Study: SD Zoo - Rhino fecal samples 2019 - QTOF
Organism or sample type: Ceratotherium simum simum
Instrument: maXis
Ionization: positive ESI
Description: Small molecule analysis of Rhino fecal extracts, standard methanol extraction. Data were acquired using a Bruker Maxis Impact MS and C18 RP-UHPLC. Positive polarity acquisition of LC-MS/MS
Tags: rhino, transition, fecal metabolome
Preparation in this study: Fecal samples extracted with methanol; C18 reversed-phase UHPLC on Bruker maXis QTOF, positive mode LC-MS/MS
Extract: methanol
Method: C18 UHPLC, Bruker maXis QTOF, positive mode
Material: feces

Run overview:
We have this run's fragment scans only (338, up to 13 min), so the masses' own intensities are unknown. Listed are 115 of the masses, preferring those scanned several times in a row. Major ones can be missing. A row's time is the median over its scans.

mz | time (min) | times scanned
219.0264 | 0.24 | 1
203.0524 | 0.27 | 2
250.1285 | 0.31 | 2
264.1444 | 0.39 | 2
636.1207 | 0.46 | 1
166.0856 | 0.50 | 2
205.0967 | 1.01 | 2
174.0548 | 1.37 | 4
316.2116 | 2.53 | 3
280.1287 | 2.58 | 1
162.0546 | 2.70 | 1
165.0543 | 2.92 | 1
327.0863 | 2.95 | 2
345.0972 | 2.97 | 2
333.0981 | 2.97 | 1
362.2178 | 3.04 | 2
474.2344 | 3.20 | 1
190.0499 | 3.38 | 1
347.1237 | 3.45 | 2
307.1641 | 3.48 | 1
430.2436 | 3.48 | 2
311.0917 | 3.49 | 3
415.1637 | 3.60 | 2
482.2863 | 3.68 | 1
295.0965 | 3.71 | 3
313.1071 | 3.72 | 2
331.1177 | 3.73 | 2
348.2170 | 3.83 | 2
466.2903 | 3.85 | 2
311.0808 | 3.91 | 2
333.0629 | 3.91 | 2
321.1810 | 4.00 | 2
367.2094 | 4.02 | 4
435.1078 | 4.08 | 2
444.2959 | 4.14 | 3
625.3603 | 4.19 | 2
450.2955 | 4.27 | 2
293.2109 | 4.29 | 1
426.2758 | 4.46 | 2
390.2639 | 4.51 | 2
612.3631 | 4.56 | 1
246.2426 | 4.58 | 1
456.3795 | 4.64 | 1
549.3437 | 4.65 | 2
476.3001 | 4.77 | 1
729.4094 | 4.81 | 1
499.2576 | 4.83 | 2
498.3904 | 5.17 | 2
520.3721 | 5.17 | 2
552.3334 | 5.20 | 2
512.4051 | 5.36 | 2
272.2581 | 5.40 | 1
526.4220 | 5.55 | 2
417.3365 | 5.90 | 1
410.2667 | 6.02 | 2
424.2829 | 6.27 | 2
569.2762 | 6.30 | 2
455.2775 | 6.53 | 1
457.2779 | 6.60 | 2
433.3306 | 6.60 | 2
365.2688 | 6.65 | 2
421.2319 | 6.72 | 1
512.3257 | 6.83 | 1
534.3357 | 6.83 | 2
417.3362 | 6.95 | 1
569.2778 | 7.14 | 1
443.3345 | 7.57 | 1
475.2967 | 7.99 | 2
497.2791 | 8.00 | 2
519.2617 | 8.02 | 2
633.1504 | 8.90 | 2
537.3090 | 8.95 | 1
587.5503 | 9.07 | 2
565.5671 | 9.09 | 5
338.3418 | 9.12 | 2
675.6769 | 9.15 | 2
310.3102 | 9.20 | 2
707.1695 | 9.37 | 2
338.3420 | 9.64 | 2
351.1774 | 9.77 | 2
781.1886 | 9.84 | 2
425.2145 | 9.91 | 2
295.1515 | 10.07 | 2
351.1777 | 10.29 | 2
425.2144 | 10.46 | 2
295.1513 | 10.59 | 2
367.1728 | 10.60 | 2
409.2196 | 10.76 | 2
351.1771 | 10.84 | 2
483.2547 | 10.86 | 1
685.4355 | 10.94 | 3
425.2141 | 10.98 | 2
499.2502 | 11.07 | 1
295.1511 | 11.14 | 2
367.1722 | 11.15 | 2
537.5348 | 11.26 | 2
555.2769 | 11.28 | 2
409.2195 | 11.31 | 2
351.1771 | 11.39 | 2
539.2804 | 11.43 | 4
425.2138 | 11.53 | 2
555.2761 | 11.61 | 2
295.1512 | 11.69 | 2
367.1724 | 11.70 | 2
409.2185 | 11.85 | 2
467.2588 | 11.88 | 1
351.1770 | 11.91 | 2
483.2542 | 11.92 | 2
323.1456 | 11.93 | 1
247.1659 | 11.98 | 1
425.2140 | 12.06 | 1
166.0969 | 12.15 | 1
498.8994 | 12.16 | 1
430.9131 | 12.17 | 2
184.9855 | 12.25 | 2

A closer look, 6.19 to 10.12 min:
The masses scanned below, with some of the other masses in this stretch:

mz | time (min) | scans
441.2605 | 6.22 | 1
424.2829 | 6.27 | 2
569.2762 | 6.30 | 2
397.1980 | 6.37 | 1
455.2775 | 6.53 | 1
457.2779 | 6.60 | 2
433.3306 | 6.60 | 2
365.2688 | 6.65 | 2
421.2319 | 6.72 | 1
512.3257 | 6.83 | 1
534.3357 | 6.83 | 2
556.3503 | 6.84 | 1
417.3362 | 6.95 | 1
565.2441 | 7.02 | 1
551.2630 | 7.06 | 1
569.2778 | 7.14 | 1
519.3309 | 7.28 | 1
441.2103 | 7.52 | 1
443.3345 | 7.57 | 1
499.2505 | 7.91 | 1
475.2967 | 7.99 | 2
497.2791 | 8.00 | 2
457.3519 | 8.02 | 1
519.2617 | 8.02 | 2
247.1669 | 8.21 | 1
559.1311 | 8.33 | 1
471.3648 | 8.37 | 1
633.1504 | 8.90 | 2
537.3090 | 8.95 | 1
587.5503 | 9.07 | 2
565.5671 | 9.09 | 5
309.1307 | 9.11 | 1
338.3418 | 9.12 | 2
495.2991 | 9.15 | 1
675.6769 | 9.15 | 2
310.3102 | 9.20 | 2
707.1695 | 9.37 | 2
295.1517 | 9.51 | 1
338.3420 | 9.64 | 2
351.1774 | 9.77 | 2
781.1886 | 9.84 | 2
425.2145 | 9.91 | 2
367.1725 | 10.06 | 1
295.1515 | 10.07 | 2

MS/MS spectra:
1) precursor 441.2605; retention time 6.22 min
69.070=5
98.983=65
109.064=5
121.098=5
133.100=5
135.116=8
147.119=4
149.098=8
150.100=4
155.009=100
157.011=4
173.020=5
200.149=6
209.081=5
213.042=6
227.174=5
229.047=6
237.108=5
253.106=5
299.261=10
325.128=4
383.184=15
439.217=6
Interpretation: Ion formula probably C20H42O8P+.
Annotated peaks:
  69.070 C5H9+
  98.983 H4O4P+
  109.064 C7H9O+
  133.100 C10H13+
  135.116 C10H15+
  155.009 C3H8O5P+
  173.020 C3H10O6P+
  209.081 C11H13O4+
  229.047 C6H14O7P+
  383.184 C16H32O8P+ loss of C4H10

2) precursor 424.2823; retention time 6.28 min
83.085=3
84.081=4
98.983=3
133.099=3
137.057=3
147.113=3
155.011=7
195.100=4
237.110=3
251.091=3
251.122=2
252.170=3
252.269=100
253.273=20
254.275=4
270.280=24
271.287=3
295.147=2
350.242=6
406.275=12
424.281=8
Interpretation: Ion C20H43NO6P+, likely [M+H]+ of C20H42NO6P; structure open.
Annotated peaks:
  155.011 C3H8O5P+
  252.269 C17H34N+ loss of C3H9O6P
  270.280 C17H36NO+ loss of C3H7O5P
  424.281 C20H43NO6P+ precursor

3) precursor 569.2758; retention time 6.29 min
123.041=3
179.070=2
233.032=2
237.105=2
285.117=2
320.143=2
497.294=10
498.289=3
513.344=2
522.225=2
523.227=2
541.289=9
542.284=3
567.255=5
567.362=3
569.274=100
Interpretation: Ion formula probably C33H37N4O5+. A better scan would help confirm this.

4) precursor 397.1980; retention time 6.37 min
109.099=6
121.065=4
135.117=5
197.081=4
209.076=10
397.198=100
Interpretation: Ion formula probably C22H30NaO5+.
Annotated peaks:
  121.065 C8H9O+
  135.117 C10H15+
  197.081 C10H13O4+
  397.198 C22H30NaO5+ precursor
Ranked candidates for C22H30O5 [M+Na]+:
  CC1OCC2(C)C(CCC3(C)C(C=CC4=CCOC4=O)C4(CCC23)CO4)O1, p=0.11
  not listed, p=0.89

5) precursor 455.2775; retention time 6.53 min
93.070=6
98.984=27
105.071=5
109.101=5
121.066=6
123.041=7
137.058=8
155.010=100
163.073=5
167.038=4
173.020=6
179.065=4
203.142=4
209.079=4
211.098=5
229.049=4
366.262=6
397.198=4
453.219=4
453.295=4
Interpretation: Ion C21H44O8P+, likely [M+H]+ of C21H43O8P; structure open. Likely class: Glycerophospholipids.
Annotated peaks:
  93.070 C7H9+
  98.984 H4O4P+
  109.101 C8H13+
  155.010 C3H8O5P+
  173.020 C3H10O6P+
  397.198 C17H34O8P+ loss of C4H10

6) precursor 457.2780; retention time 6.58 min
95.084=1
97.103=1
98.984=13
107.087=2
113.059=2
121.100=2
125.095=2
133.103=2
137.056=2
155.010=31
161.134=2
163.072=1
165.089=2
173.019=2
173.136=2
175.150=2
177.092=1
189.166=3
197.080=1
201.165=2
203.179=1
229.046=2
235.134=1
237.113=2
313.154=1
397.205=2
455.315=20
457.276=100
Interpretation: [M+Na]+ of C22H42O8; best candidate, uncertain: Bis[2-(2-butoxyethoxy)ethyl] hexandioate, CCCCOCCOCCOC(=O)CCCCC(=O)OCCOCCOCCCC. This ion alone may not settle the call.
Annotated peaks:
  95.084 C7H11+
  113.059 C6H9O2+
  121.100 C9H13+
  125.095 C8H13O+
  163.072 C8H12NaO2+
  165.089 C8H14NaO2+
  197.080 C10H13O4+
  237.113 C13H17O4+
  457.276 C22H42NaO8+ precursor

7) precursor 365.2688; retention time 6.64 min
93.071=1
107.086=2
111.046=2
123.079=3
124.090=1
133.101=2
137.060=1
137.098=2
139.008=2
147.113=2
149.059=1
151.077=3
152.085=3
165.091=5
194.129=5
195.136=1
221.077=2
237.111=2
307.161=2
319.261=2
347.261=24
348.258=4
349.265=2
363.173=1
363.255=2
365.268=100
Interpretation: Ion formula probably C22H37O4+. A better scan would help confirm this.

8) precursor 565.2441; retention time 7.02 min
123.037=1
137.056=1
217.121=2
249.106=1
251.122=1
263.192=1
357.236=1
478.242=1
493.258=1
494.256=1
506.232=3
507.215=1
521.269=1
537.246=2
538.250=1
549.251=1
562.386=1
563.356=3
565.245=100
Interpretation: Ion formula probably C33H33N4O5+.

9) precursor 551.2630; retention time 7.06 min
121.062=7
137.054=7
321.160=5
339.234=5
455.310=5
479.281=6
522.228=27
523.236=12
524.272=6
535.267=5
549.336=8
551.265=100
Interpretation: Ion formula probably C33H35N4O4+. A better scan would help confirm this.
Annotated peaks:
  321.160 C20H21N2O2+
  479.281 C31H35N4O+ loss of C2O3
  522.228 C31H30N4O4+•
  523.236 C31H31N4O4+ loss of C2H4
  551.265 C33H35N4O4+ precursor
Ranked candidates for C33H34N4O4 [M+H]+:
  CCCC1=C(C)c2cc3nc(cc4[nH]c(cc5[nH]c6c(c1n2)C(=O)OC(=O)c6c5C)C(CC)C4C)C(C(C)=O)=C3C, p=0.12
  CCC1=C(C)C2=NC1=CC1=NC3=C(C(=O)OC(=O)C3=C1C)C1=NC(=CC3=NC(=C2)C(CC)=C3C)C(C)C1CCCO (in silico), p=0.03
  not listed, p=0.85

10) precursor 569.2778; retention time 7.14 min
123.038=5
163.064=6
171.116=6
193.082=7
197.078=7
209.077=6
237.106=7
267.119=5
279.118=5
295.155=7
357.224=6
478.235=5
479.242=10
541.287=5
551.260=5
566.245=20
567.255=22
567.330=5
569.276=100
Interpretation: Ion formula probably C33H37N4O5+. A better scan would help confirm this.

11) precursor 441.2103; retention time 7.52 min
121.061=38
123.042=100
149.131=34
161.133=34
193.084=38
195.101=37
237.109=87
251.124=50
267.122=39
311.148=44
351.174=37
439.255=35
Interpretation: Ion C20H34NaO9+, likely [M+Na]+ of C20H34O9; structure open. A better scan would help confirm this.
Annotated peaks:
  121.061 C6H10NaO+
  193.084 C9H14NaO3+
  195.101 C11H15O3+
  237.109 C11H18NaO4+
  251.124 C12H20NaO4+ loss of C8H14O5
  267.122 C14H19O5+
  311.148 C16H23O6+

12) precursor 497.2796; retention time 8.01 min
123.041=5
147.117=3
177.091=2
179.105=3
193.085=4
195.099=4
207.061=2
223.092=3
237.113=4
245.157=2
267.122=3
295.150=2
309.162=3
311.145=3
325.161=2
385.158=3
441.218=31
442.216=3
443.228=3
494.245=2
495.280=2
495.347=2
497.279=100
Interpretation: [M+H]+ of C24H40N4O5S; best candidate, uncertain: Cc1c(C)c(S(=O)(=O)NC(N)=NCCCC(N)C(=O)OC(C)(C)C)c(C)c2c1OC(C)(C)CC2. A better scan would help confirm this.
Annotated peaks:
  147.117 C11H15+
  177.091 C11H13O2+
  193.085 C11H13O3+
  195.099 C9H13N3O2+•
  245.157 C13H25O2S+
  309.162 C16H25N2O2S+ loss of C8H16N2O3
  325.161 C21H25OS+
  441.218 C20H33N4O5S+ loss of C4H8
  497.279 C24H41N4O5S+ precursor
Ranked candidates for C24H40N4O5S [M+H]+:
  Cc1c(C)c(S(=O)(=O)NC(N)=NCCCC(N)C(=O)OC(C)(C)C)c(C)c2c1OC(C)(C)CC2, p=0.53
  not listed, p=0.47

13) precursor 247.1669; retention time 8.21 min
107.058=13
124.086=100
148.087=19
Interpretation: Ion formula probably C12H19N6+.
Annotated peaks:
  124.086 C6H10N3+ loss of C6H9N3
  148.087 C8H10N3+ loss of C4H9N3

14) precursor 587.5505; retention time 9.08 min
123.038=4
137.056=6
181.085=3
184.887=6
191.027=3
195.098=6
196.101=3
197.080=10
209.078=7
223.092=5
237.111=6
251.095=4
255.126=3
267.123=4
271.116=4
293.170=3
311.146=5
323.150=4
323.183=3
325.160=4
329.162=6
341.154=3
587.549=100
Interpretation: Ion formula probably C36H72N2NaO2+. This ion alone may not settle the call.

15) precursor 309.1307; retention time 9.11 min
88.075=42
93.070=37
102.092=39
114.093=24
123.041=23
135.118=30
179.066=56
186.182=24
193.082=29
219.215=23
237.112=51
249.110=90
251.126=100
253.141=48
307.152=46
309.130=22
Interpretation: Ion formula probably C14H22NaO6+. A better scan would help confirm this.
Annotated peaks:
  93.070 C7H9+
  179.066 C8H12NaO3+ loss of C6H10O3
  193.082 C9H14NaO3+ loss of C5H8O3
  237.112 C13H17O4+
  249.110 C12H18NaO4+ loss of C2H4O2
  253.141 C12H22NaO4+ loss of C2O2
  309.130 C14H22NaO6+ precursor

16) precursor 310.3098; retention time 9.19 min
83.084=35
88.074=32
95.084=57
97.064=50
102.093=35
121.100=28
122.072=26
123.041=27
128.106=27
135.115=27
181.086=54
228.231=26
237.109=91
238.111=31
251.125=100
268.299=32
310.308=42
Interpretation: Ion formula probably C20H40NO+. A better scan would help confirm this.

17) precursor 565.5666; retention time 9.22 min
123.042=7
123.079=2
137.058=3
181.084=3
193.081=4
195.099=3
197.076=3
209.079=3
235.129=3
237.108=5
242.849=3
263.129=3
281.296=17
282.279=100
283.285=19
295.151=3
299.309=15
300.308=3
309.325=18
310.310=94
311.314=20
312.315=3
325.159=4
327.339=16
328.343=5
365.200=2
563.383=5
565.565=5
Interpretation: Likely N-[2-(hexadecanoylamino)ethyl]octadecanamide, CCCCCCCCCCCCCCCCCC(=O)NCCNC(=O)CCCCCCCCCCCCCCC or a close isomer (C36H72N2O2, [M+H]+).
Annotated peaks:
  281.296 C18H37N2+
  282.279 C18H36NO+
  309.325 C20H41N2+
  310.310 C20H40NO+
  565.565 C36H73N2O2+ precursor

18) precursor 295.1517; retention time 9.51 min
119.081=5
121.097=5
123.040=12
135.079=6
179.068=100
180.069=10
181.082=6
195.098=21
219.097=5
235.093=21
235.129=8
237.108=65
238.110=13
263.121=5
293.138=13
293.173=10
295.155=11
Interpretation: Fragments with one fitting formula: 121.097 C4H13N2O2+, 119.081 C4H11N2O2+. Formula candidates: C12H19N6O3+ 0.09.

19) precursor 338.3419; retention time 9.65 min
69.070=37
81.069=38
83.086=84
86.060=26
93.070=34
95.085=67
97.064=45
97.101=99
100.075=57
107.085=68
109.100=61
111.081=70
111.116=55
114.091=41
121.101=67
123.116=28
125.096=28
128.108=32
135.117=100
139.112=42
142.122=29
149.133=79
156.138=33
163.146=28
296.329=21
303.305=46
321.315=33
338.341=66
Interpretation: Ion C22H44NO+, likely [M+H]+ of C22H43NO; structure open.
Annotated peaks:
  69.070 C5H9+
  81.069 C6H9+
  83.086 C6H11+
  86.060 C4H8NO+
  93.070 C7H9+
  95.085 C7H11+
  97.064 C6H9O+
  97.101 C7H13+
  100.075 C5H10NO+
  107.085 C8H11+
  109.100 C8H13+
  111.081 C7H11O+
  111.116 C8H15+
  114.091 C6H12NO+
  121.101 C9H13+
  123.116 C9H15+
  125.096 C8H13O+
  128.108 C7H14NO+
  135.117 C10H15+
  139.112 C9H15O+ loss of C13H29N
  142.122 C8H16NO+ loss of C14H28
  149.133 C11H17+
  156.138 C9H18NO+ loss of C13H26
  296.329 C20H42N+ loss of C2H2O
  303.305 C22H39+ loss of H2O + NH3
  321.315 C22H41O+ loss of NH3
  338.341 C22H44NO+ precursor

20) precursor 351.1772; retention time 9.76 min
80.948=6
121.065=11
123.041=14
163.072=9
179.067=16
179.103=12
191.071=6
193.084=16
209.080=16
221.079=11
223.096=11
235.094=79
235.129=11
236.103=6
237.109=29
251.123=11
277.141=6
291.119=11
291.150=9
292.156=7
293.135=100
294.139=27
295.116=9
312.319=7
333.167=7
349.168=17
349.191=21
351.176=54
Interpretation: Ion C17H28NaO6+, likely [M+Na]+ of C17H28O6; structure open.
Annotated peaks:
  121.065 C8H9O+
  163.072 C8H12NaO2+ loss of C9H16O4
  179.067 C8H12NaO3+ loss of C9H16O3
  179.103 C9H16NaO2+ loss of C8H12O4
  191.071 C11H11O3+
  193.084 C9H14NaO3+ loss of C8H14O3
  209.080 C11H13O4+
  221.079 C10H14NaO4+ loss of C7H14O2
  223.096 C12H15O4+
  235.094 C11H16NaO4+ loss of C6H12O2
  235.129 C12H20NaO3+ loss of C5H8O3
  237.109 C11H18NaO4+ loss of C6H10O2
  277.141 C14H22NaO4+ loss of C3H6O2
  291.119 C14H20NaO5+ loss of C3H8O
  293.135 C14H22NaO5+ loss of C3H6O
  295.116 C13H20NaO6+ loss of C4H8
  333.167 C17H26NaO5+ loss of H2O
  351.176 C17H28NaO6+ precursor

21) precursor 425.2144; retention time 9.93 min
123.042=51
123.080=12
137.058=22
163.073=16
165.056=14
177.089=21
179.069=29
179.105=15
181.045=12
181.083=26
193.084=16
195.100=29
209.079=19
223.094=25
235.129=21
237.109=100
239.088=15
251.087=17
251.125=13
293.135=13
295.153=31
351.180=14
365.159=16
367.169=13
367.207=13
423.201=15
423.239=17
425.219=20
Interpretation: Ion C20H34NaO8+, likely [M+Na]+ of C20H34O8; structure open.
Annotated peaks:
  123.080 C8H11O+
  137.058 C6H10NaO2+
  163.073 C8H12NaO2+
  177.089 C9H14NaO2+
  179.069 C10H11O3+
  179.105 C11H15O2+
  181.083 C8H14NaO3+
  193.084 C9H14NaO3+
  195.100 C9H16NaO3+
  209.079 C9H14NaO4+
  223.094 C10H16NaO4+
  235.129 C12H20NaO3+ loss of C8H14O5
  237.109 C11H18NaO4+ loss of C9H16O4
  239.088 C10H16NaO5+ loss of C10H18O3
  251.087 C11H16NaO5+ loss of C9H18O3
  251.125 C12H20NaO4+ loss of C8H14O4
  293.135 C14H22NaO5+ loss of C6H12O3
  351.180 C19H27O6+
  365.159 C17H26NaO7+ loss of C3H8O
  367.207 C18H32NaO6+ loss of C2H2O2

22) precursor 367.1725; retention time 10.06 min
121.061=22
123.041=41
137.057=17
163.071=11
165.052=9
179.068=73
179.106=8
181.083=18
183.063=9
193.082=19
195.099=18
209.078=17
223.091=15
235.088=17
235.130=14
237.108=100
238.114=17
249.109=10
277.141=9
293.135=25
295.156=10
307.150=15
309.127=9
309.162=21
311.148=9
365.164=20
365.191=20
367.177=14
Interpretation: Ion C17H28NaO7+, likely [M+Na]+ of C17H28O7; structure open. A better scan would help confirm this.
Annotated peaks:
  121.061 C6H10NaO+
  137.057 C6H10NaO2+
  165.052 C7H10NaO3+
  179.068 C8H12NaO3+ loss of C9H16O4
  179.106 C11H15O2+ loss of C6H13NaO5
  181.083 C8H14NaO3+ loss of C9H14O4
  183.063 C7H12NaO4+ loss of C10H16O3
  193.082 C9H14NaO3+ loss of C8H14O4
  195.099 C9H16NaO3+ loss of C8H12O4
  209.078 C9H14NaO4+ loss of C8H14O3
  235.130 C12H20NaO3+ loss of C5H8O4
  237.108 C11H18NaO4+ loss of C6H10O3
  249.109 C12H18NaO4+ loss of C5H10O3
  277.141 C14H22NaO4+ loss of C3H6O3
  293.135 C14H22NaO5+ loss of C3H6O2
  307.150 C15H24NaO5+ loss of C2H4O2
  311.148 C16H23O6+

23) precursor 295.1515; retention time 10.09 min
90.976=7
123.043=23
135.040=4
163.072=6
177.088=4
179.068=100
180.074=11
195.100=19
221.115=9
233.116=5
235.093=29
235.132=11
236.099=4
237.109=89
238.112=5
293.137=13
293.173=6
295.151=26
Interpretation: Ion formula probably C14H24NaO5+.
Annotated peaks:
  163.072 C8H12NaO2+ loss of C6H12O3
  179.068 C8H12NaO3+ loss of C6H12O2
  195.100 C9H16NaO3+ loss of C5H8O2
  221.115 C11H18NaO3+ loss of C3H6O2
  235.093 C11H16NaO4+ loss of C3H8O
  235.132 C14H19O3+
  237.109 C11H18NaO4+ loss of C3H6O
  295.151 C14H24NaO5+ precursor
Ranked candidates for C14H24O5 [M+Na]+:
  1,2-bis[(4S)-2,2-dimethyl-1,3-dioxolan-4-yl]but-3-en-2-ol, C=CC(O)(CC1COC(C)(C)O1)C1COC(C)(C)O1, p=0.16
  not listed, p=0.84

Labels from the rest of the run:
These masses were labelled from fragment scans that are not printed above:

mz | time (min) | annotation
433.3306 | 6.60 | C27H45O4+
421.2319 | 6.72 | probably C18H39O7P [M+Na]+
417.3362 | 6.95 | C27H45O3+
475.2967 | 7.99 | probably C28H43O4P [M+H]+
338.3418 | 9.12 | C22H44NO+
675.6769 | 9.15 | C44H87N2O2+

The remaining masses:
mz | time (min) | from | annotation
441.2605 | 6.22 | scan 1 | tentatively C20H42O8P+
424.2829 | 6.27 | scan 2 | probably C20H42NO6P [M+H]+
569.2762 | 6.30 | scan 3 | tentatively C33H37N4O5+
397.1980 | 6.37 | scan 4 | tentatively C22H30NaO5+
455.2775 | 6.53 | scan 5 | probably C21H43O8P [M+H]+
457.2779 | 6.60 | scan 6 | tentatively Bis[2-(2-butoxyethoxy)ethyl] hexandioate, C22H42O8 [M+Na]+, usually a lab contaminant
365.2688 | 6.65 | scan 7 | tentatively C22H37O4+
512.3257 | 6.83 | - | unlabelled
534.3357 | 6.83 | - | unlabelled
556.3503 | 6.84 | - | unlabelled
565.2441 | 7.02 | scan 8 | tentatively C33H33N4O5+
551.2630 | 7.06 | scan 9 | tentatively C33H35N4O4+
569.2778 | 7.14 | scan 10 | tentatively C33H37N4O5+
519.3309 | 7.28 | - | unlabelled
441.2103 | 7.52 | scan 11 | probably C20H34O9 [M+Na]+
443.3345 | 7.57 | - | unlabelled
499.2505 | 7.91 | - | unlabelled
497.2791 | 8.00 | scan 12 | tentatively Cc1c(C)c(S(=O)(=O)NC(N)=NCCCC(N)C(=O)OC(C)(C)C)c(C)c2c1OC(C)(C)CC2, C24H40N4O5S [M+H]+
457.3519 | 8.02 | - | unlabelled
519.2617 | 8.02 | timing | probably [M+Na]+ of the molecule that gives 497.2791 (C24H40N4O5S)
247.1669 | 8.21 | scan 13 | tentatively C12H19N6+
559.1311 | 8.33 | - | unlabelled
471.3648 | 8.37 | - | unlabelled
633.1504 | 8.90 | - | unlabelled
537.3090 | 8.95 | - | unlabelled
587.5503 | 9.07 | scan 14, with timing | probably [M+Na]+ of the molecule that gives 565.5671 (likely N-[2-(hexadecanoylamino)ethyl]octadecanamide or an isomer), usually a lab contaminant
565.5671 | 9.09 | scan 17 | likely N-[2-(hexadecanoylamino)ethyl]octadecanamide or an isomer, C36H72N2O2 [M+H]+, usually a lab contaminant
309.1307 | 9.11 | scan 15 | tentatively C14H22NaO6+
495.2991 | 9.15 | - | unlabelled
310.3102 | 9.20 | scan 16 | tentatively C20H40NO+
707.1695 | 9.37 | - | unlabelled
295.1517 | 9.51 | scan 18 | unlabelled
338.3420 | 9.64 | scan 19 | probably C22H43NO [M+H]+
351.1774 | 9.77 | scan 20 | probably C17H28O6 [M+Na]+
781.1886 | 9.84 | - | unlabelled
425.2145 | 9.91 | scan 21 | probably C20H34O8 [M+Na]+
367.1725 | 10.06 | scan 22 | probably C17H28O7 [M+Na]+
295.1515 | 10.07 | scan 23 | tentatively C14H24NaO5+

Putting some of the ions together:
- At 8.00 min, 2 masses probably come from one molecule, tentatively Cc1c(C)c(S(=O)(=O)NC(N)=NCCCC(N)C(=O)OC(C)(C)C)c(C)c2c1OC(C)(C)CC2 (C24H40N4O5S): 497.2791 [M+H]+ and 519.2617 [M+Na]+.
- At 9.09 min, 2 masses probably come from one molecule, likely N-[2-(hexadecanoylamino)ethyl]octadecanamide or an isomer (C36H72N2O2), usually a lab contaminant: 565.5671 [M+H]+ and 587.5503 [M+Na]+.